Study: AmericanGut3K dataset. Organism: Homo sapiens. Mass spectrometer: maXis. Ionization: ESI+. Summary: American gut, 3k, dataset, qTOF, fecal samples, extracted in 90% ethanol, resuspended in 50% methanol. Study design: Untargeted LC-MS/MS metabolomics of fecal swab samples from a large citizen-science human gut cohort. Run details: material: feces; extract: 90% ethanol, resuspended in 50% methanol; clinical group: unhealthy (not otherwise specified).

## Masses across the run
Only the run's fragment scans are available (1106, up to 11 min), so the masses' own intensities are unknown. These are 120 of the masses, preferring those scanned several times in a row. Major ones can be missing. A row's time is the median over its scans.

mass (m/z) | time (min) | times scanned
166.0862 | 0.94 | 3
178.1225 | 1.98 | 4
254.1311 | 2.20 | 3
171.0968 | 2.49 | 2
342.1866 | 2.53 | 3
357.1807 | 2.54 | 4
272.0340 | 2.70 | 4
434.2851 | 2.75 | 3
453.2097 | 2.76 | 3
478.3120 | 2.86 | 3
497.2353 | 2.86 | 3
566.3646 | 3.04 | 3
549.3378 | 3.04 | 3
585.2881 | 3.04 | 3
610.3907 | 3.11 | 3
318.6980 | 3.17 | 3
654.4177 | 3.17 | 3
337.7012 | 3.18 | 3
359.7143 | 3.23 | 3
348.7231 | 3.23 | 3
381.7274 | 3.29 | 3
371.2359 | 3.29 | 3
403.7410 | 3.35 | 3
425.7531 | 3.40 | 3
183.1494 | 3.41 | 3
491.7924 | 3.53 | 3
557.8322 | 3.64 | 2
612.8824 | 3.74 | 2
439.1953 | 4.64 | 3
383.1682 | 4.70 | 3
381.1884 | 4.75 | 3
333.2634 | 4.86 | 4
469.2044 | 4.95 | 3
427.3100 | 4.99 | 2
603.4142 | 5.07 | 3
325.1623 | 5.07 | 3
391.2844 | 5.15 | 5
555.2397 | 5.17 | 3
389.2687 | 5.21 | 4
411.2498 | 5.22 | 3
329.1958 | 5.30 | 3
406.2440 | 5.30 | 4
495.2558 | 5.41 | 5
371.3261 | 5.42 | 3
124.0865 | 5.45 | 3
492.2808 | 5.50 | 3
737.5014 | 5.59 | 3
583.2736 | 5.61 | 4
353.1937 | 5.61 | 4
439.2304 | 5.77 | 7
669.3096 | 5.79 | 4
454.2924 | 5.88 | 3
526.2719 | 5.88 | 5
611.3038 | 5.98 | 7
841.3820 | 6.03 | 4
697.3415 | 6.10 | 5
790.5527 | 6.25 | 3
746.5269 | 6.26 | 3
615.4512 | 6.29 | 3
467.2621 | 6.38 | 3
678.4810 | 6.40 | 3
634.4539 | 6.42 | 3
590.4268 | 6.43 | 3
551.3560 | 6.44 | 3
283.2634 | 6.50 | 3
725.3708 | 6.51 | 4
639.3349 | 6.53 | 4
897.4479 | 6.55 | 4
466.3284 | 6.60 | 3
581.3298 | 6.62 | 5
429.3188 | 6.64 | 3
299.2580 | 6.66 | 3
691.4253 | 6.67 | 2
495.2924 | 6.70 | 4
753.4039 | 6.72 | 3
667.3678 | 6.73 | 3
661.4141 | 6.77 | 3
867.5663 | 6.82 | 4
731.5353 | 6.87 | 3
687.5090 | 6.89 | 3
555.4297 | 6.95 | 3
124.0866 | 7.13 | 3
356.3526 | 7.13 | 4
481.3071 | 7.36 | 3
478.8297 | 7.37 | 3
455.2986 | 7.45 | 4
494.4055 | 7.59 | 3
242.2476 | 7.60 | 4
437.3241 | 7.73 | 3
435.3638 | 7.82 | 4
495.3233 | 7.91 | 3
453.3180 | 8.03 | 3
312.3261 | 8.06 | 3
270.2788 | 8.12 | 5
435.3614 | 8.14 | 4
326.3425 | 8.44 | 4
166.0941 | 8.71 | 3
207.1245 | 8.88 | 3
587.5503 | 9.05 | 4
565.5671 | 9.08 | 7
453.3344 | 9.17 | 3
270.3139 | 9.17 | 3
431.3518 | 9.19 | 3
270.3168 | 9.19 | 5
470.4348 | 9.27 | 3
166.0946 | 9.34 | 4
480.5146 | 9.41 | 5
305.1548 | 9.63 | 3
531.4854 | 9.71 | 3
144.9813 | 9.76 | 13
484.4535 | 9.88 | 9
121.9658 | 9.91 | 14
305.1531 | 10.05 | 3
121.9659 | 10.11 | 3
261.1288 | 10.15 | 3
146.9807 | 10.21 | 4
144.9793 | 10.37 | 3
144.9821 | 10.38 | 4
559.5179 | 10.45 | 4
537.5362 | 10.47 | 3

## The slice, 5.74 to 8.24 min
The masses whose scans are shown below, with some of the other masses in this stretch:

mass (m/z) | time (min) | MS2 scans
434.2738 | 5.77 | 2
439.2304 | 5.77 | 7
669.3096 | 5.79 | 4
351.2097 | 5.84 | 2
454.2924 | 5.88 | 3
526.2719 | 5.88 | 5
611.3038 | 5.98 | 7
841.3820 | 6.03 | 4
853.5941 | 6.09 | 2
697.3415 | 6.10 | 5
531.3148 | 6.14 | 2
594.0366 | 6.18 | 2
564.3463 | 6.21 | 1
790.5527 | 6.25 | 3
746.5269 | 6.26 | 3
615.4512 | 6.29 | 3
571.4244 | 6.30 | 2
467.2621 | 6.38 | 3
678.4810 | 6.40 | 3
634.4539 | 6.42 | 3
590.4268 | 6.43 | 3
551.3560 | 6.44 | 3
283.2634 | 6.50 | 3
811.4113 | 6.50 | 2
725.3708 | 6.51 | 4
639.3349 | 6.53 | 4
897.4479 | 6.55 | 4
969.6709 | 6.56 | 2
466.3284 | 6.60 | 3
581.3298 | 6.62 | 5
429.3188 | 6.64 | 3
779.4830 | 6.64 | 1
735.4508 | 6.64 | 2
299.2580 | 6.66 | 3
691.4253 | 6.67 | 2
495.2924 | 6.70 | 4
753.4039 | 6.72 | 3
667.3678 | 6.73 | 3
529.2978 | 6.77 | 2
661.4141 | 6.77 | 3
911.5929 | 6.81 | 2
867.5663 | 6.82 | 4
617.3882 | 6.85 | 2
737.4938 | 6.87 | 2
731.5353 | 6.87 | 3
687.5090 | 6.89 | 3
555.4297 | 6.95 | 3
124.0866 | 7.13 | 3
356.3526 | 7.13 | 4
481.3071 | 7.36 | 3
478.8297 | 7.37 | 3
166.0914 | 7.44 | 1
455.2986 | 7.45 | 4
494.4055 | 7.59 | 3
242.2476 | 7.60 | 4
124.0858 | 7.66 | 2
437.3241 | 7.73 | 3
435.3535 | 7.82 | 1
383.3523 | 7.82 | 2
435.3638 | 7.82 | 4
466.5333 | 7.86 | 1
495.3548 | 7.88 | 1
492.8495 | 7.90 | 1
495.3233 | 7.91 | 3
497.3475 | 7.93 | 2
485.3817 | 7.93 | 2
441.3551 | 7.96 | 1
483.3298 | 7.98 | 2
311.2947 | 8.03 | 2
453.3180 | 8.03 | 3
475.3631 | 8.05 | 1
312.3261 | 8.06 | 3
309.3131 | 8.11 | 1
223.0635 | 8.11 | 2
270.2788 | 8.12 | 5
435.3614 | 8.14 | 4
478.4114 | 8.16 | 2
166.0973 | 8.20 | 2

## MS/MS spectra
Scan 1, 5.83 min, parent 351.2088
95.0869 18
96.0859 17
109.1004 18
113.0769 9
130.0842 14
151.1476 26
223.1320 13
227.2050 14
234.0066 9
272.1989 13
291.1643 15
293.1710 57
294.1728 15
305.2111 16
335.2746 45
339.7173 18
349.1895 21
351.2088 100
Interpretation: Fragments with one fitting formula: 151.1476 C11H19+, 109.1004 C8H13+.

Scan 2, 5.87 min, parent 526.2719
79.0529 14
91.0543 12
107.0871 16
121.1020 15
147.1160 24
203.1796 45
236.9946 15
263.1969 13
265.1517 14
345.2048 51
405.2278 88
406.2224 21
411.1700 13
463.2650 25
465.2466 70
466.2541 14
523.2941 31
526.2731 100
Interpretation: Fragments with one fitting formula: 147.1160 C11H15+, 91.0543 C7H7+.

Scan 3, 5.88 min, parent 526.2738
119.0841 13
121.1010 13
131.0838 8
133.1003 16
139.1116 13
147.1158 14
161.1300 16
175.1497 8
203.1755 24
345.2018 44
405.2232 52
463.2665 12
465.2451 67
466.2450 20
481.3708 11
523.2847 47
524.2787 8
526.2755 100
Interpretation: Fragments with one fitting formula: 147.1158 C11H15+, 133.1003 C10H13+, 121.1010 C9H13+.

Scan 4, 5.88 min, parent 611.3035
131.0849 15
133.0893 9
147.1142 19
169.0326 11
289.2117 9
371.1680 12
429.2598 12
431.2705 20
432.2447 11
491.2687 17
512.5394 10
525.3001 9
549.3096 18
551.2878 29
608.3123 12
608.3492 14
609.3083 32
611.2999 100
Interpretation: Ion formula probably C29H48NaO12+. A better scan would help confirm this.

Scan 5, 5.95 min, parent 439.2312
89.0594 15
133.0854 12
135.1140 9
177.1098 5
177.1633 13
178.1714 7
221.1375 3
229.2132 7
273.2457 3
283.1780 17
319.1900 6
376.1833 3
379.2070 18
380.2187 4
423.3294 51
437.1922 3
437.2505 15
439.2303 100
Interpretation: Likely formula C21H36O8 ([M+Na]+, ion C21H36NaO8+).

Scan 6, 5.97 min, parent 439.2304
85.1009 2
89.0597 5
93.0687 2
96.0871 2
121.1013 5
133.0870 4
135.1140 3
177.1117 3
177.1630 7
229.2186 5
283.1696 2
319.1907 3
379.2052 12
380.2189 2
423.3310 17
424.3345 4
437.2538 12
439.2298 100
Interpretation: Ion formula probably C21H36NaO8+. A better scan would help confirm this.

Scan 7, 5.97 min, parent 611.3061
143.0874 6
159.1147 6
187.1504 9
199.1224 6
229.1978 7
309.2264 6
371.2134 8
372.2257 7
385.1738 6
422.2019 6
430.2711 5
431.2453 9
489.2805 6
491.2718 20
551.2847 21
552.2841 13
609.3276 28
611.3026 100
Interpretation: Ion formula probably C29H48NaO12+. A better scan would help confirm this.

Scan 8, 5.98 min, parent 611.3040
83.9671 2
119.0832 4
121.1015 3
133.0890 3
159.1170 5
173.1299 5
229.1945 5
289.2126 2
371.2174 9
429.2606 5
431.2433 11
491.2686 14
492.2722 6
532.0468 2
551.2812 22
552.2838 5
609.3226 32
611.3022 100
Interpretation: Ion formula probably C29H48NaO12+. A better scan would help confirm this.

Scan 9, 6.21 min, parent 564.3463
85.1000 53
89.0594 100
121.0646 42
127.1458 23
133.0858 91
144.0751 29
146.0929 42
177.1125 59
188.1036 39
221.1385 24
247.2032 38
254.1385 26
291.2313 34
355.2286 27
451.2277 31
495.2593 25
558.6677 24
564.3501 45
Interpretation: Fragments with one fitting formula: 89.0594 C4H9O2+, 85.1000 C6H13+.

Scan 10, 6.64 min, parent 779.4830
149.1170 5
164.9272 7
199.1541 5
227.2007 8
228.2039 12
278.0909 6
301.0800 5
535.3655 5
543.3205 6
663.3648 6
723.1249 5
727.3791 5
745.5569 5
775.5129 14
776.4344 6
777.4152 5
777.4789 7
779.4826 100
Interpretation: Fragments with one fitting formula: 149.1170 C7H17O3+.

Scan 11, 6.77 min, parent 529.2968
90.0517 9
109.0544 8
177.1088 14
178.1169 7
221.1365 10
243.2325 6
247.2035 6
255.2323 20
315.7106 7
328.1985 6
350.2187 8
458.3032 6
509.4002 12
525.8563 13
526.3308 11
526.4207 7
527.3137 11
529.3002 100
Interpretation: Unassigned.

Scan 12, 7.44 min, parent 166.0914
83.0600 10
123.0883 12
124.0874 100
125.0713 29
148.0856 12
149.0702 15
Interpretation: Unknown.

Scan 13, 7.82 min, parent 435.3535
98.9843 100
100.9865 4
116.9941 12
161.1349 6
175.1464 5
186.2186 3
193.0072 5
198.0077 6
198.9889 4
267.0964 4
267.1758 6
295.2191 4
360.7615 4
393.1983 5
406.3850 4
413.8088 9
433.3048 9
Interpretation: Ion formula probably C24H48N2NaO3+. A better scan would help confirm this. Confidence 0.66.
Possible structures for C24H48N2O3 [M+Na]+ (probability): 2-amino-6-(octadecanoylamino)hexanoic acid, CCCCCCCCCCCCCCCCCC(=O)NCCCCC(N)C(=O)O: 34%; something else: 66%

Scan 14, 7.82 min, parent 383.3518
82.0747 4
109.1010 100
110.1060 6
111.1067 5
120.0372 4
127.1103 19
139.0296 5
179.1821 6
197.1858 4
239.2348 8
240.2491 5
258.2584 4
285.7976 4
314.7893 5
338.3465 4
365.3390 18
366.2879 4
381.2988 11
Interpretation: Composition C24H47O3+; not identified further. A better scan would help confirm this. Confidence 0.96.
Fragment ions: 109.1010 C8H13+; 365.3390 C24H45O2+ (H2O lost)

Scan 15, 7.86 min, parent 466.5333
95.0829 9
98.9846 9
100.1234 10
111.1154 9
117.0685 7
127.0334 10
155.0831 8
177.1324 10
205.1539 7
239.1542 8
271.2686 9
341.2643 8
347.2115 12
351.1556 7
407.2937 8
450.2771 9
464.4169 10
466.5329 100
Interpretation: Ion formula probably C32H68N+.

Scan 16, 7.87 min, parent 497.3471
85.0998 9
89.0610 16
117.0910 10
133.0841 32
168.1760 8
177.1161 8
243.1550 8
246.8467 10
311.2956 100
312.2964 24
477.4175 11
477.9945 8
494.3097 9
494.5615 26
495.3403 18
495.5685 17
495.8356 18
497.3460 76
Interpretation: Ion formula probably C28H49O7+.

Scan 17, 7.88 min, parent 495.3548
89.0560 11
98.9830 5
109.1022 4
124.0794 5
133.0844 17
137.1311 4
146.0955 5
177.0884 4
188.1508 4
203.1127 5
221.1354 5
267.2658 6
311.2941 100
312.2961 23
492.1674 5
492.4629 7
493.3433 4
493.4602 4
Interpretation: Ion formula probably C24H52N2O6P+. A better scan would help confirm this. Confidence 0.81.
Fragment ions: 98.9830 H4O4P+; 146.0955 C10H12N+; 311.2941 C20H39O2+

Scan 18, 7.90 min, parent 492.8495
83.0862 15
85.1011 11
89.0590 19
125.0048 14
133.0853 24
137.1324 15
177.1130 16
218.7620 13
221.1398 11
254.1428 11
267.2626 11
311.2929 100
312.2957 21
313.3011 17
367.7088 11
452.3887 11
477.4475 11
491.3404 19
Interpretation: Fragments with one fitting formula: 137.1324 C10H17+, 89.0590 C4H9O2+, 85.1011 C6H13+, 83.0862 C6H11+.

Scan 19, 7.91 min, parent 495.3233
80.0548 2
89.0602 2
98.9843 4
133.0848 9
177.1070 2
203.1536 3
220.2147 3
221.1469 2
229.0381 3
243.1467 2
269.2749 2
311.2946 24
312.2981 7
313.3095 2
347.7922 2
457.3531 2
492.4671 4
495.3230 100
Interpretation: Fragments with one fitting formula: 89.0602 C4H9O2+.

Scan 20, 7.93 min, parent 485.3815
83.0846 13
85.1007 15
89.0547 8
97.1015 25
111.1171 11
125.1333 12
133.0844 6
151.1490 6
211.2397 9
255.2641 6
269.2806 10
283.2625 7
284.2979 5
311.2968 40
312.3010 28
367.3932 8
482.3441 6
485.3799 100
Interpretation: Ion formula probably C28H53O6+. A better scan would help confirm this.

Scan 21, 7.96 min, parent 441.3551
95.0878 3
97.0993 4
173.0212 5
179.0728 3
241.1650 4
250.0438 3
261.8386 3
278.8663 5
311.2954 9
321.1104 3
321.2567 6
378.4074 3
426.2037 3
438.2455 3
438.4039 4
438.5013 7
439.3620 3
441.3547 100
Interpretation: Ion formula probably C26H49O5+. A better scan would help confirm this.

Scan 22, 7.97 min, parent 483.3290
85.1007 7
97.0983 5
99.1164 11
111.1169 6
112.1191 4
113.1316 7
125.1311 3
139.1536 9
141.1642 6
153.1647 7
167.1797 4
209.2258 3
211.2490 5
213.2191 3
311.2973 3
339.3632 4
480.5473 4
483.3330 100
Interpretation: Fragments with one fitting formula: 167.1797 C12H23+, 141.1642 C10H21+, 113.1316 C8H17+, 111.1169 C8H15+, 99.1164 C7H15+, 85.1007 C6H13+.

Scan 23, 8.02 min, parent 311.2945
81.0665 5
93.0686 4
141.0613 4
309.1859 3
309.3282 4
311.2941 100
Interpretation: Likely formula C20H38O2 ([M+H]+, ion C20H39O2+).

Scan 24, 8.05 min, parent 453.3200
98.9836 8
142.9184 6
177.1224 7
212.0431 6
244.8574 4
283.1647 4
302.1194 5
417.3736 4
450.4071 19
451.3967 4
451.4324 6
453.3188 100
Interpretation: Ion formula probably C24H46NaO6+. A better scan would help confirm this.

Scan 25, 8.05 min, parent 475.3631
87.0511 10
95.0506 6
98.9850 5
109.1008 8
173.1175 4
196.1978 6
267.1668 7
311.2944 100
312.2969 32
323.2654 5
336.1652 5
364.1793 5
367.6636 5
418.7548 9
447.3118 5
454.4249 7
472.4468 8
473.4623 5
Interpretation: Ion formula probably C26H51O7+. Confidence 0.81.
Fragment ions: 109.1008 C8H13+; 173.1175 C9H17O3+; 311.2944 C20H39O2+
Possible structures for C26H50O7 [M+H]+ (probability): 2-[2-[2-(2-octadecanoyloxyethoxy)ethoxy]ethoxy]acetic acid, CCCCCCCCCCCCCCCCCC(=O)OCCOCCOCCOCC(=O)O: 17%; CCCCCCCCCCCCCCCC(CC(=O)OCC)OC1OC(C)C(O)C(O)C1O: 7%; CCCCCCCCCOC(=O)CCCCCCCCCCOC1OC(C)C(O)C(O)C1O (in silico): 3%; something else: 73%

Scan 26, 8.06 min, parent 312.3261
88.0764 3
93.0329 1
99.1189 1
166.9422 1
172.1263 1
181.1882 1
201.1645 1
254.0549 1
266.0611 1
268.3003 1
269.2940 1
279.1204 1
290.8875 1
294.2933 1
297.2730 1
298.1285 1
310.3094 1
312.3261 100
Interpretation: Ion formula probably C20H42NO+.

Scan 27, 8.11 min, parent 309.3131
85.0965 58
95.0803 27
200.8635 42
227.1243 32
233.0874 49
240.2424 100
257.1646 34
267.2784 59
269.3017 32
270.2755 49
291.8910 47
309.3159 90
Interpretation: Ion formula probably C21H41O+. A better scan would help confirm this. Some main peaks are unassigned, so the spectrum may be mixed.

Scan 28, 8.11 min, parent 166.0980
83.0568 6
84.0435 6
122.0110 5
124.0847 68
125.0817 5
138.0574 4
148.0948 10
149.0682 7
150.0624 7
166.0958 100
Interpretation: Ion formula probably C8H12N3O+. A better scan would help confirm this.

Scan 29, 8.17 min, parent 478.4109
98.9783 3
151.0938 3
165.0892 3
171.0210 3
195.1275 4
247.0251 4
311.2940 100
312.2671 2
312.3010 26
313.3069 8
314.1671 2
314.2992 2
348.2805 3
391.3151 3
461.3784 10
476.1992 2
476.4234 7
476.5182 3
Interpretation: Composition C26H56NO6+; not identified further. Some main peaks are unassigned, so the spectrum may be mixed.

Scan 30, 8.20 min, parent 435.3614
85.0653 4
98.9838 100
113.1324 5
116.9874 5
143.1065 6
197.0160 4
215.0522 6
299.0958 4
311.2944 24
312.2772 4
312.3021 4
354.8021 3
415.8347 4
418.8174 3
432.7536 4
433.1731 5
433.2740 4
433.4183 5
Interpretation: Ion formula probably C24H52O4P+. Confidence 0.61.
Fragment ions: 98.9838 H4O4P+; 113.1324 C8H17+
Possible structures for C24H51O4P [M+H]+ (probability): didodecyl hydrogen phosphate, CCCCCCCCCCCCOP(=O)(O)OCCCCCCCCCCCC: 49%; something else: 51%

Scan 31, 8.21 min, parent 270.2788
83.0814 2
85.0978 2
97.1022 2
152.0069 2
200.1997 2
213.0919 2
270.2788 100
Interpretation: Composition C17H36NO+; not identified further.

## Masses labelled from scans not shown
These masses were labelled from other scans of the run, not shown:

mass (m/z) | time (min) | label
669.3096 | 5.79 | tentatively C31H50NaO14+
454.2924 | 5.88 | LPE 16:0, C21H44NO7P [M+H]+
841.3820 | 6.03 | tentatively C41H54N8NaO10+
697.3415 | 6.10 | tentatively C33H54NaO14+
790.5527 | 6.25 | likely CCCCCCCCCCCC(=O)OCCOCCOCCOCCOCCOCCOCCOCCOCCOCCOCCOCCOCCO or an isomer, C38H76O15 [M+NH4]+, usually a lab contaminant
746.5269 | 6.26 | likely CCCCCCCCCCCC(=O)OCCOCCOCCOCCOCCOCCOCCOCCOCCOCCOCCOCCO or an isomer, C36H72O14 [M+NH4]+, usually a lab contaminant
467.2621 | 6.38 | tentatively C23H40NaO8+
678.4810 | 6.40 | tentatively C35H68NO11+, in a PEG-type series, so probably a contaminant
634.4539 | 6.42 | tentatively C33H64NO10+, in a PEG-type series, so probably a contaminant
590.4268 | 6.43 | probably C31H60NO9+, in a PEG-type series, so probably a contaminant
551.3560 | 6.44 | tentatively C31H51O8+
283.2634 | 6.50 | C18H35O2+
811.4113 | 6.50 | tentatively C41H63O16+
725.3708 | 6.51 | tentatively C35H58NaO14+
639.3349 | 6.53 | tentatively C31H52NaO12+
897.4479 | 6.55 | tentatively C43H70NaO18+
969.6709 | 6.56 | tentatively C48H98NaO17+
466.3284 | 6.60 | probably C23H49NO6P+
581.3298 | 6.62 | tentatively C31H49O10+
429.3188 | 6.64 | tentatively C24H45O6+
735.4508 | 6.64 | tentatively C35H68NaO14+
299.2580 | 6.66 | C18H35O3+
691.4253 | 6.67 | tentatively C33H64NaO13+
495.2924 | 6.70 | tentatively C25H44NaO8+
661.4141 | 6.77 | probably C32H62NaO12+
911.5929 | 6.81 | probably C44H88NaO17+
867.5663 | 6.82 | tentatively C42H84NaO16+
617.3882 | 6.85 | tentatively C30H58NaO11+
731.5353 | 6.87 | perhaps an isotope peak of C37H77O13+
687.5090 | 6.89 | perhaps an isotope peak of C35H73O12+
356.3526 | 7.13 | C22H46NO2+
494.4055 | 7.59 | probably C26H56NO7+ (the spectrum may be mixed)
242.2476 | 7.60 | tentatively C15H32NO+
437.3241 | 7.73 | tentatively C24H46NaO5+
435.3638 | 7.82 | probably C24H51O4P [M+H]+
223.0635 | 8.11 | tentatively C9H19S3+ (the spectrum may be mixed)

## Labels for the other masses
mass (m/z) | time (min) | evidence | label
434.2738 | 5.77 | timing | probably [M+NH4]+ of the molecule that gives 439.2304 (C21H36O8)
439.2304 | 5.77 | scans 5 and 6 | probably C21H36O8 [M+Na]+
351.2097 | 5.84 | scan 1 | unlabelled
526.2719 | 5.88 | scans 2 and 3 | unlabelled
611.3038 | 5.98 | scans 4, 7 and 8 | tentatively C29H48NaO12+
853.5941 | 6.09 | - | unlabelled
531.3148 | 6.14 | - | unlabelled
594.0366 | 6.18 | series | probably an ethoxylated polymer, one of a series 44.026 Da apart in neutral mass
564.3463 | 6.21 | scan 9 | unlabelled
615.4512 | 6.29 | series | probably an ethoxylated polymer, one of a series 44.026 Da apart in neutral mass
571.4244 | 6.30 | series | probably an ethoxylated polymer, one of a series 44.026 Da apart in neutral mass
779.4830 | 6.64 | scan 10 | unlabelled
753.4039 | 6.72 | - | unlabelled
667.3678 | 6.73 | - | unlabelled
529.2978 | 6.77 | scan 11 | unlabelled
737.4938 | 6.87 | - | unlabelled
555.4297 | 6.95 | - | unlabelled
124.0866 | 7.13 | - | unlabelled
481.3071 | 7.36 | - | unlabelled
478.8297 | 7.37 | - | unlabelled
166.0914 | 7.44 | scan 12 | unlabelled
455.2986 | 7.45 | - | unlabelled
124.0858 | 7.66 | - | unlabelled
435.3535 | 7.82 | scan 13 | tentatively C24H48N2NaO3+
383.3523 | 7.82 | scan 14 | probably C24H47O3+
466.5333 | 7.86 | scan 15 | tentatively C32H68N+
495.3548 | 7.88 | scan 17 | tentatively C24H52N2O6P+
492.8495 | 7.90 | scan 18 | unlabelled
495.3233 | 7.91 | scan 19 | unlabelled
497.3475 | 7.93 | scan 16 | tentatively C28H49O7+
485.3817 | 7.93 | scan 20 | tentatively C28H53O6+
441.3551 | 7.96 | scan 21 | tentatively C26H49O5+
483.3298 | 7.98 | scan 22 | unlabelled
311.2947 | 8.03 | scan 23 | probably C20H38O2 [M+H]+
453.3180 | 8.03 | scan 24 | tentatively C24H46NaO6+
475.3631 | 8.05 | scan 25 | tentatively C26H51O7+
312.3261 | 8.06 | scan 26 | tentatively C20H42NO+
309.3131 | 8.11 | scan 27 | tentatively C21H41O+ (the spectrum may be mixed)
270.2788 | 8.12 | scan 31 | probably C17H36NO+
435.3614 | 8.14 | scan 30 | tentatively C24H52O4P+
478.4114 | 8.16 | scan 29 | probably C26H56NO6+ (the spectrum may be mixed)
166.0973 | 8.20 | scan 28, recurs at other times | tentatively C8H12N3O+ (perhaps background, or a peak's tail)

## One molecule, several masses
- At 5.77 min, 2 masses probably come from one molecule, C21H36O8: 439.2304 [M+Na]+ and 434.2738 [M+NH4]+.